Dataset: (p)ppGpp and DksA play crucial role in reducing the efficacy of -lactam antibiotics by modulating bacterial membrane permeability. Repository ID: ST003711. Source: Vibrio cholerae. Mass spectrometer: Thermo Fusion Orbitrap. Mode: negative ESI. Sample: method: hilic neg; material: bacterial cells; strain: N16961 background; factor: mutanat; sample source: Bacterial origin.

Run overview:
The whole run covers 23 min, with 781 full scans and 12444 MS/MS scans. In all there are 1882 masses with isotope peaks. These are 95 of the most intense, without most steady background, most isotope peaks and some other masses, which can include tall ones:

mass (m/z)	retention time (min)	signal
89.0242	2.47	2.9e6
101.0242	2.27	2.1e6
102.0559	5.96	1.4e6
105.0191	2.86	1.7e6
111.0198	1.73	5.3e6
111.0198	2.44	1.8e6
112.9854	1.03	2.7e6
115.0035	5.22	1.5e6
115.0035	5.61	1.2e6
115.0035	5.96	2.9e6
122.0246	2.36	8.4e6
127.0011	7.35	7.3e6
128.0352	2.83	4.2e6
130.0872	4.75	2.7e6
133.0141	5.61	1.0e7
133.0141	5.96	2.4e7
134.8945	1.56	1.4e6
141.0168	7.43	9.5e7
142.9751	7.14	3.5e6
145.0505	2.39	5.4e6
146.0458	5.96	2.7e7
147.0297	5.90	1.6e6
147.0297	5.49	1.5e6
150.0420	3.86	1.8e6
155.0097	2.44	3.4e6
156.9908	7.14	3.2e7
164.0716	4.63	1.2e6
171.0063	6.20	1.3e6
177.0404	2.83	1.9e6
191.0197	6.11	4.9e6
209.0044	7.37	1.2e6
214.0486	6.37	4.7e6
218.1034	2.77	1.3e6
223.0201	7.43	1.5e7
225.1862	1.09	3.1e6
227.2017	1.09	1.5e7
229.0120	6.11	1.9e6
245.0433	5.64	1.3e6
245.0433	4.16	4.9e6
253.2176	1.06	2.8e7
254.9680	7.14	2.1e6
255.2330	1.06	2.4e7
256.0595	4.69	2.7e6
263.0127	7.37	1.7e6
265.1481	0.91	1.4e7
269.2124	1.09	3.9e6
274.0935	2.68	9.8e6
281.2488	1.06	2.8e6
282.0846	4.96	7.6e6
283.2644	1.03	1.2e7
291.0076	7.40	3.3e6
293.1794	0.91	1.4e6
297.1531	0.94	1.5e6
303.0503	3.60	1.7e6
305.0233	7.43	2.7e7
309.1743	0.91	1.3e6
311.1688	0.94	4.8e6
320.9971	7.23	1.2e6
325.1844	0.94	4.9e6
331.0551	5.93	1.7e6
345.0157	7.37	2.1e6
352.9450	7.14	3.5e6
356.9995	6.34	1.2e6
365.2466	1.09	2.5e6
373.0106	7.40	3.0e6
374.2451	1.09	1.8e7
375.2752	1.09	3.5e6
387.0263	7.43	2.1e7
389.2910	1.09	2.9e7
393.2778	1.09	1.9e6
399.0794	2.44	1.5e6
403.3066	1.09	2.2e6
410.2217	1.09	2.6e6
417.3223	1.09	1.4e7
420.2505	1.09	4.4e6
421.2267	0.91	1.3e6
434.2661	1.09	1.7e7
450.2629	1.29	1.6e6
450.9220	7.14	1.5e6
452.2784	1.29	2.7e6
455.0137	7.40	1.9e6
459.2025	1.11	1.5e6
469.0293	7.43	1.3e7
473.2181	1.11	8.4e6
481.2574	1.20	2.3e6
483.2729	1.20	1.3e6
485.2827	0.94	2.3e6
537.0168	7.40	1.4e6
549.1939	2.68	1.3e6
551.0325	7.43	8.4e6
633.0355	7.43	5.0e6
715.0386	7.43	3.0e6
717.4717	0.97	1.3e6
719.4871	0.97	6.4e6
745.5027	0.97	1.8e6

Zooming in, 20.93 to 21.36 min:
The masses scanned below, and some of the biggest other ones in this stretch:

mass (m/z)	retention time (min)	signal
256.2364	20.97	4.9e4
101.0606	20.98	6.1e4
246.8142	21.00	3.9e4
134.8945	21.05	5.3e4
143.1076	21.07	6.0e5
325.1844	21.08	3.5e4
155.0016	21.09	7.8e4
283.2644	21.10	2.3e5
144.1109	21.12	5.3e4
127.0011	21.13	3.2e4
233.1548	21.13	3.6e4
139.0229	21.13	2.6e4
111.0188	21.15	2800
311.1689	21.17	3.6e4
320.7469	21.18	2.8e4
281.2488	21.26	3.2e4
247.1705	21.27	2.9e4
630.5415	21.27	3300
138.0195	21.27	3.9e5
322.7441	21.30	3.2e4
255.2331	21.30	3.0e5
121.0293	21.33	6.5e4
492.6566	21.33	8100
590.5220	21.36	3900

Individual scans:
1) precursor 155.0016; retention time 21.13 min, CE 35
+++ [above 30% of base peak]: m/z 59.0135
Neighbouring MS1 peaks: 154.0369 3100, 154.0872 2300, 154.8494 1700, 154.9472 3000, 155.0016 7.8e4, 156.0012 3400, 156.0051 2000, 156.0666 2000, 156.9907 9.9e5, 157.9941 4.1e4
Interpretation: Best ion formula, uncertain: C3H7O5S-. The call may need more than this one scan. Confidence 0.78.
Candidates for C3H8O5S [M-H]-, with the chance of each: LLQ, O=S(=O)(O)CC(O)CO (0.45) | 2,2-dihydroxypropane-1-sulfonic acid, CC(O)(O)CS(=O)(=O)O (0.03) | none of these (0.52)
Fragment ions: 59.0135 C2H3O2- loss of CH4O3S

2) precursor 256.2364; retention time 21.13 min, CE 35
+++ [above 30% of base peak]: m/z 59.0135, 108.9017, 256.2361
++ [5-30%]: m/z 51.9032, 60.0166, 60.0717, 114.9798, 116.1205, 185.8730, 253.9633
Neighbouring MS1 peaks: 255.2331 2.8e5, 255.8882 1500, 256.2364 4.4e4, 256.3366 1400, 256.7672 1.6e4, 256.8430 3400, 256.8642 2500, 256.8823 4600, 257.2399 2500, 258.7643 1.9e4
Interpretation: The ion is C16H31O2-. What was isolated is the M+1 isotope of that ion.

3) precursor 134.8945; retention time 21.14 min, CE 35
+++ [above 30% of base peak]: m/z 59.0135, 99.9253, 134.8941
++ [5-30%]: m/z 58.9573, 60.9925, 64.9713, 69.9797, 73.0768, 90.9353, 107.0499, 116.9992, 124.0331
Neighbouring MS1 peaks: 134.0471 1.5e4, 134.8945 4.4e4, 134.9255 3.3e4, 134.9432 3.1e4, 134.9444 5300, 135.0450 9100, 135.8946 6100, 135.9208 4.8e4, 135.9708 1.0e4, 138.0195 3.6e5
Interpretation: Unknown. The spectrum may be mixed.

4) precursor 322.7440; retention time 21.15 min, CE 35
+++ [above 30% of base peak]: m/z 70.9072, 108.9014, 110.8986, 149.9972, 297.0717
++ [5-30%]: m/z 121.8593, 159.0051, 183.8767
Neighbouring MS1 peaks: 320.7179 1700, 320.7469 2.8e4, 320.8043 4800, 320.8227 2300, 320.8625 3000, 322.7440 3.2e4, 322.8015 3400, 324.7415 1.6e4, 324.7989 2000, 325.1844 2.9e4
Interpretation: Likely inorganic or metal-containing ion. Confidence 0.80.

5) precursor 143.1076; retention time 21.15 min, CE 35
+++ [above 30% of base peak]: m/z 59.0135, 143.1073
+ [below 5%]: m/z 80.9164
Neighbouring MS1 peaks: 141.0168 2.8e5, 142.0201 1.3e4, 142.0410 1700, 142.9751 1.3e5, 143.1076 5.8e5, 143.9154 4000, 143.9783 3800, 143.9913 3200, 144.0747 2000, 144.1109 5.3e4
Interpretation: Ion C8H15O2-, likely [M-H]- of C8H16O2; structure open. Confidence 0.79.
Candidates for C8H16O2 [M-H]-, with the chance of each: Hexyl acetate, CCCCCCOC(C)=O (0.25) | none of these (0.75)
Fragment ions: 143.1073 C8H15O2- precursor | 59.0135 C2H3O2- loss of C6H12

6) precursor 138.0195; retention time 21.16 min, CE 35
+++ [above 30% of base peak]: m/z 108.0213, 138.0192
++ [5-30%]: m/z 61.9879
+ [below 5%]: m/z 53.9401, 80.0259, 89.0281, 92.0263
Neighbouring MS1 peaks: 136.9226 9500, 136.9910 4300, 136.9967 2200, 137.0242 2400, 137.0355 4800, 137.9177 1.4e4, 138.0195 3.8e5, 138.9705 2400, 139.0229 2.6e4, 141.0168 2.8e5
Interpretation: The ion is C6H4NO3-.

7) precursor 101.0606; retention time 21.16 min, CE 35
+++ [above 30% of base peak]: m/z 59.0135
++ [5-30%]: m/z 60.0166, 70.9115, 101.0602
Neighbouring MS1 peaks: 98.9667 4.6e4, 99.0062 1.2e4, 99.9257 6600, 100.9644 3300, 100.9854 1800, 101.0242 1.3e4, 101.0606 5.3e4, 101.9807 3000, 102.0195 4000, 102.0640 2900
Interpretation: Best ion formula, uncertain: C5H9O2-. Confidence 0.68.
Fragment ions: 101.0602 C5H9O2- precursor | 59.0135 C2H3O2- loss of C3H6

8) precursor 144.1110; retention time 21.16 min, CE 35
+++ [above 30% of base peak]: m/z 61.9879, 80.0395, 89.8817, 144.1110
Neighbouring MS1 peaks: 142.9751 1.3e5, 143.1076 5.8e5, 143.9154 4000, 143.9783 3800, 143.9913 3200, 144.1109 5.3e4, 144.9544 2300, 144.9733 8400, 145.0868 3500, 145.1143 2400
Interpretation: Best ion formula, uncertain: C8H15O2-. What was isolated is the M+1 isotope of that ion.

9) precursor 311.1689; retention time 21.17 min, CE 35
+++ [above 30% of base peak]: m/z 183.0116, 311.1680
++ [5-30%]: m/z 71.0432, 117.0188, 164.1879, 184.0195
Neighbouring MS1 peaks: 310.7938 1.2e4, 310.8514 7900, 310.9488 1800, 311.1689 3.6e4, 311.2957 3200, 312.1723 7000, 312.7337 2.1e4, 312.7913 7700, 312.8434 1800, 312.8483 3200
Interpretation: Best ion formula, uncertain: C17H27O3S-. Confidence 0.64. Likely class: Benzene and substituted derivatives.
Candidates for C17H28O3S [M-H]-, with the chance of each: 4-undecan-3-ylbenzenesulfonic acid, CCCCCCCCC(CC)c1ccc(S(=O)(=O)O)cc1 (0.18) | 4-undecylbenzenesulfonic acid, CCCCCCCCCCCc1ccc(S(=O)(=O)O)cc1 (0.07) | C11-LAS, CCCCCCC(CCCC)c1ccc(S(=O)(=O)O)cc1 (0.07) | 4-undecan-2-ylbenzenesulfonic acid, CCCCCCCCCC(C)c1ccc(S(=O)(=O)O)cc1 (0.03) | none of these (0.65)
Fragment ions: 311.1680 C17H27O3S- precursor | 184.0195 C8H8O3S-• | 183.0116 C8H7O3S-

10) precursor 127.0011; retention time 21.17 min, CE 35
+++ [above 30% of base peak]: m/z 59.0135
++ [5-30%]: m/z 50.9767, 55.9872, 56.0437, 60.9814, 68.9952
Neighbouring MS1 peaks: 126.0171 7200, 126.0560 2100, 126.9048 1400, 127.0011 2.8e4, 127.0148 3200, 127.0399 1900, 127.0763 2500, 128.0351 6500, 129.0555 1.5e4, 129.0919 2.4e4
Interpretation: Best ion formula, uncertain: C3H2F3O2-. A better scan would help confirm this. Much of the strong signal is not assigned to this ion.

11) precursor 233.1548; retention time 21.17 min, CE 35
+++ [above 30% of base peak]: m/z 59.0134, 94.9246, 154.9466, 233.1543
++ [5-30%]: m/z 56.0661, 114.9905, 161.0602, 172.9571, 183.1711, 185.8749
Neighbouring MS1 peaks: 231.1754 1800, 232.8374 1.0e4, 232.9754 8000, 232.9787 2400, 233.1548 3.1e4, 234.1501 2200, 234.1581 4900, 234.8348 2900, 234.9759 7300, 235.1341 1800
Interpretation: Best ion formula, uncertain: C15H21O2-. A better scan would help confirm this.

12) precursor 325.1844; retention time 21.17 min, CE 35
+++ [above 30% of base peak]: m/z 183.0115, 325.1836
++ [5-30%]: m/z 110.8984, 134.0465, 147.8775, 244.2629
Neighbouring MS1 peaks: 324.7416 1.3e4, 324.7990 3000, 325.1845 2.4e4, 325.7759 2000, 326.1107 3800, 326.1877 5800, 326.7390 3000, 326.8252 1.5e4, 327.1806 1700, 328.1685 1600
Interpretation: Ion C18H29O3S-, likely [M-H]- of C18H30O3S; structure open. A better scan would help confirm this. Confidence 0.90.
Fragment ions: 325.1836 C18H29O3S- precursor | 183.0115 C8H7O3S-

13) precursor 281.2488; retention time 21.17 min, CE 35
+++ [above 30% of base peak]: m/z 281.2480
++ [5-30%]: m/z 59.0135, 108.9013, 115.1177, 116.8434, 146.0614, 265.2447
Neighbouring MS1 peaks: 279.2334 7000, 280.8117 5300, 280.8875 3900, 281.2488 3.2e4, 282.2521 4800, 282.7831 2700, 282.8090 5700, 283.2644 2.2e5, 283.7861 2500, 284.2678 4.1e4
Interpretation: Best ion formula, uncertain: C18H33O2-. A better scan would help confirm this.

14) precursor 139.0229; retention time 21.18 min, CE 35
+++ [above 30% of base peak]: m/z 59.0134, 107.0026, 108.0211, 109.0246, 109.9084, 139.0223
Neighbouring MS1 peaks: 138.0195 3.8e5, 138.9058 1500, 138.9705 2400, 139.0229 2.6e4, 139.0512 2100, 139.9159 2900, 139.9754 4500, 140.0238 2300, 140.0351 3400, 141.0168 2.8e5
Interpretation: The ion is C6H4NO3-. What was isolated is the M+1 isotope of that ion.

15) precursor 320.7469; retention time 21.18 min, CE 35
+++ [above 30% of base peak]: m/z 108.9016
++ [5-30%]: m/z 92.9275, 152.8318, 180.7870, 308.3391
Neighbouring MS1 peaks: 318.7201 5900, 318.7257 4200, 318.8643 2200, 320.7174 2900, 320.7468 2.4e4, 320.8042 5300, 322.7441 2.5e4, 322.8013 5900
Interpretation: Likely inorganic or metal-containing ion. Confidence 0.65.

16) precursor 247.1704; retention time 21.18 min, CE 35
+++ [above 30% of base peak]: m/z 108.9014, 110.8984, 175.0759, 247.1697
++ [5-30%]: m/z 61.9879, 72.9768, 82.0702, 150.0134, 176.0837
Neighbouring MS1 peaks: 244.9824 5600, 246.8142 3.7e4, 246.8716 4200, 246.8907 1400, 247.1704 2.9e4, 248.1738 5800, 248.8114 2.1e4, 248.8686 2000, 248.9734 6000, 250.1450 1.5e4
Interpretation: Best ion formula, uncertain: C16H23O2-. Much of the strong signal is not assigned to this ion. The spectrum may be mixed.

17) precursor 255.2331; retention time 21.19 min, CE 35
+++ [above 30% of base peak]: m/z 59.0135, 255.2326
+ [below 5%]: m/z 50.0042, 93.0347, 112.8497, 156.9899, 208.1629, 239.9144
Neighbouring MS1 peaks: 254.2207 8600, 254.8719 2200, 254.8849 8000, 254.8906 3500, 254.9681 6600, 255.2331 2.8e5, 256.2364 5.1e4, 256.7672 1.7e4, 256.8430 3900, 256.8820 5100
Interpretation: Ion C16H31O2-, likely [M-H]- of C16H32O2; structure open. Confidence 0.89.
Candidates for C16H32O2 [M-H]-, with the chance of each: Tetradecyl acetate, CCCCCCCCCCCCCCOC(C)=O (0.13) | tetradecan-2-yl acetate, CCCCCCCCCCCCC(C)OC(C)=O (0.05) | tetradecan-7-yl acetate, CCCCCCCC(CCCCCC)OC(C)=O (0.03) | tetradecan-6-yl acetate, CCCCCCCCC(CCCCC)OC(C)=O (0.03) | none of these (0.76)
Fragment ions: 255.2326 C16H31O2- precursor | 59.0135 C2H3O2-

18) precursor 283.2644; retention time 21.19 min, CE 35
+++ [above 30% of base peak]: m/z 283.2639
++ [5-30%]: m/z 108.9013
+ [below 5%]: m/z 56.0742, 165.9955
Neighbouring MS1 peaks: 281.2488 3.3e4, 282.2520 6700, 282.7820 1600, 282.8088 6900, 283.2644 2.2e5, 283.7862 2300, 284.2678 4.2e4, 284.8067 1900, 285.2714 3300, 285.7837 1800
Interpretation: Best ion formula, uncertain: C18H35O2-.

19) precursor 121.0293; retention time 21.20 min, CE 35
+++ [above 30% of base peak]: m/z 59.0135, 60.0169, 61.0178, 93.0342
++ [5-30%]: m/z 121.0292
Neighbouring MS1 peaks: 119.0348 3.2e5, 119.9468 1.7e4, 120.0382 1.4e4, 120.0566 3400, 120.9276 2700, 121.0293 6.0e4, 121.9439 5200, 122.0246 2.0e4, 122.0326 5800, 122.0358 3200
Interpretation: Ion C7H5O2-, likely [M-H]- of C7H6O2; structure open.

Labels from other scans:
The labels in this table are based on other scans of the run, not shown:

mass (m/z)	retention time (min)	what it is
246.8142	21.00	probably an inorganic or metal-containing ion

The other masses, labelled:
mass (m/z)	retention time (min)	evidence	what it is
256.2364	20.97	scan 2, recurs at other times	perhaps an isotope peak of C16H31O2- (perhaps background, or a peak's tail)
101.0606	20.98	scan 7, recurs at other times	tentatively C5H9O2- (perhaps background, or a peak's tail)
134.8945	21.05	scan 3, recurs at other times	no label (perhaps background, or a peak's tail)
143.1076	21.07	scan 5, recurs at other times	probably C8H16O2 [M-H]- (perhaps background, or a peak's tail)
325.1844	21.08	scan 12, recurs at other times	probably C18H30O3S [M-H]- (perhaps background, or a peak's tail)
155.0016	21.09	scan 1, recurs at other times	tentatively C3H7O5S- (perhaps background, or a peak's tail)
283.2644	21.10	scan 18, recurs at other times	tentatively C18H35O2- (perhaps background, or a peak's tail)
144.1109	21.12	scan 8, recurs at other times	perhaps an isotope peak of C8H15O2- (perhaps background, or a peak's tail)
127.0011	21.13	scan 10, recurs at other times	tentatively C3H2F3O2- (the spectrum may be mixed) (perhaps background, or a peak's tail)
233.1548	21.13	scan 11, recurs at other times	tentatively C15H21O2- (perhaps background, or a peak's tail)
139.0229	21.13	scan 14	perhaps an isotope peak of C6H4NO3-
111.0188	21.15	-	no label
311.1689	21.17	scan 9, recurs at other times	tentatively C17H27O3S- (perhaps background, or a peak's tail)
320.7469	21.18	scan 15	probably an inorganic or metal-containing ion
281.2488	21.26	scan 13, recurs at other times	tentatively C18H33O2- (perhaps background, or a peak's tail)
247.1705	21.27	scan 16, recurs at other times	tentatively C16H23O2- (the spectrum may be mixed) (perhaps background, or a peak's tail)
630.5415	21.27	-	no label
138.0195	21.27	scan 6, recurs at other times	probably C6H4NO3- (perhaps background, or a peak's tail)
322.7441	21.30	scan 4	probably an inorganic or metal-containing ion
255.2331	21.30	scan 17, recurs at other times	probably C16H32O2 [M-H]- (perhaps background, or a peak's tail)
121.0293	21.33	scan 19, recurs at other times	probably C7H6O2 [M-H]- (perhaps background, or a peak's tail)
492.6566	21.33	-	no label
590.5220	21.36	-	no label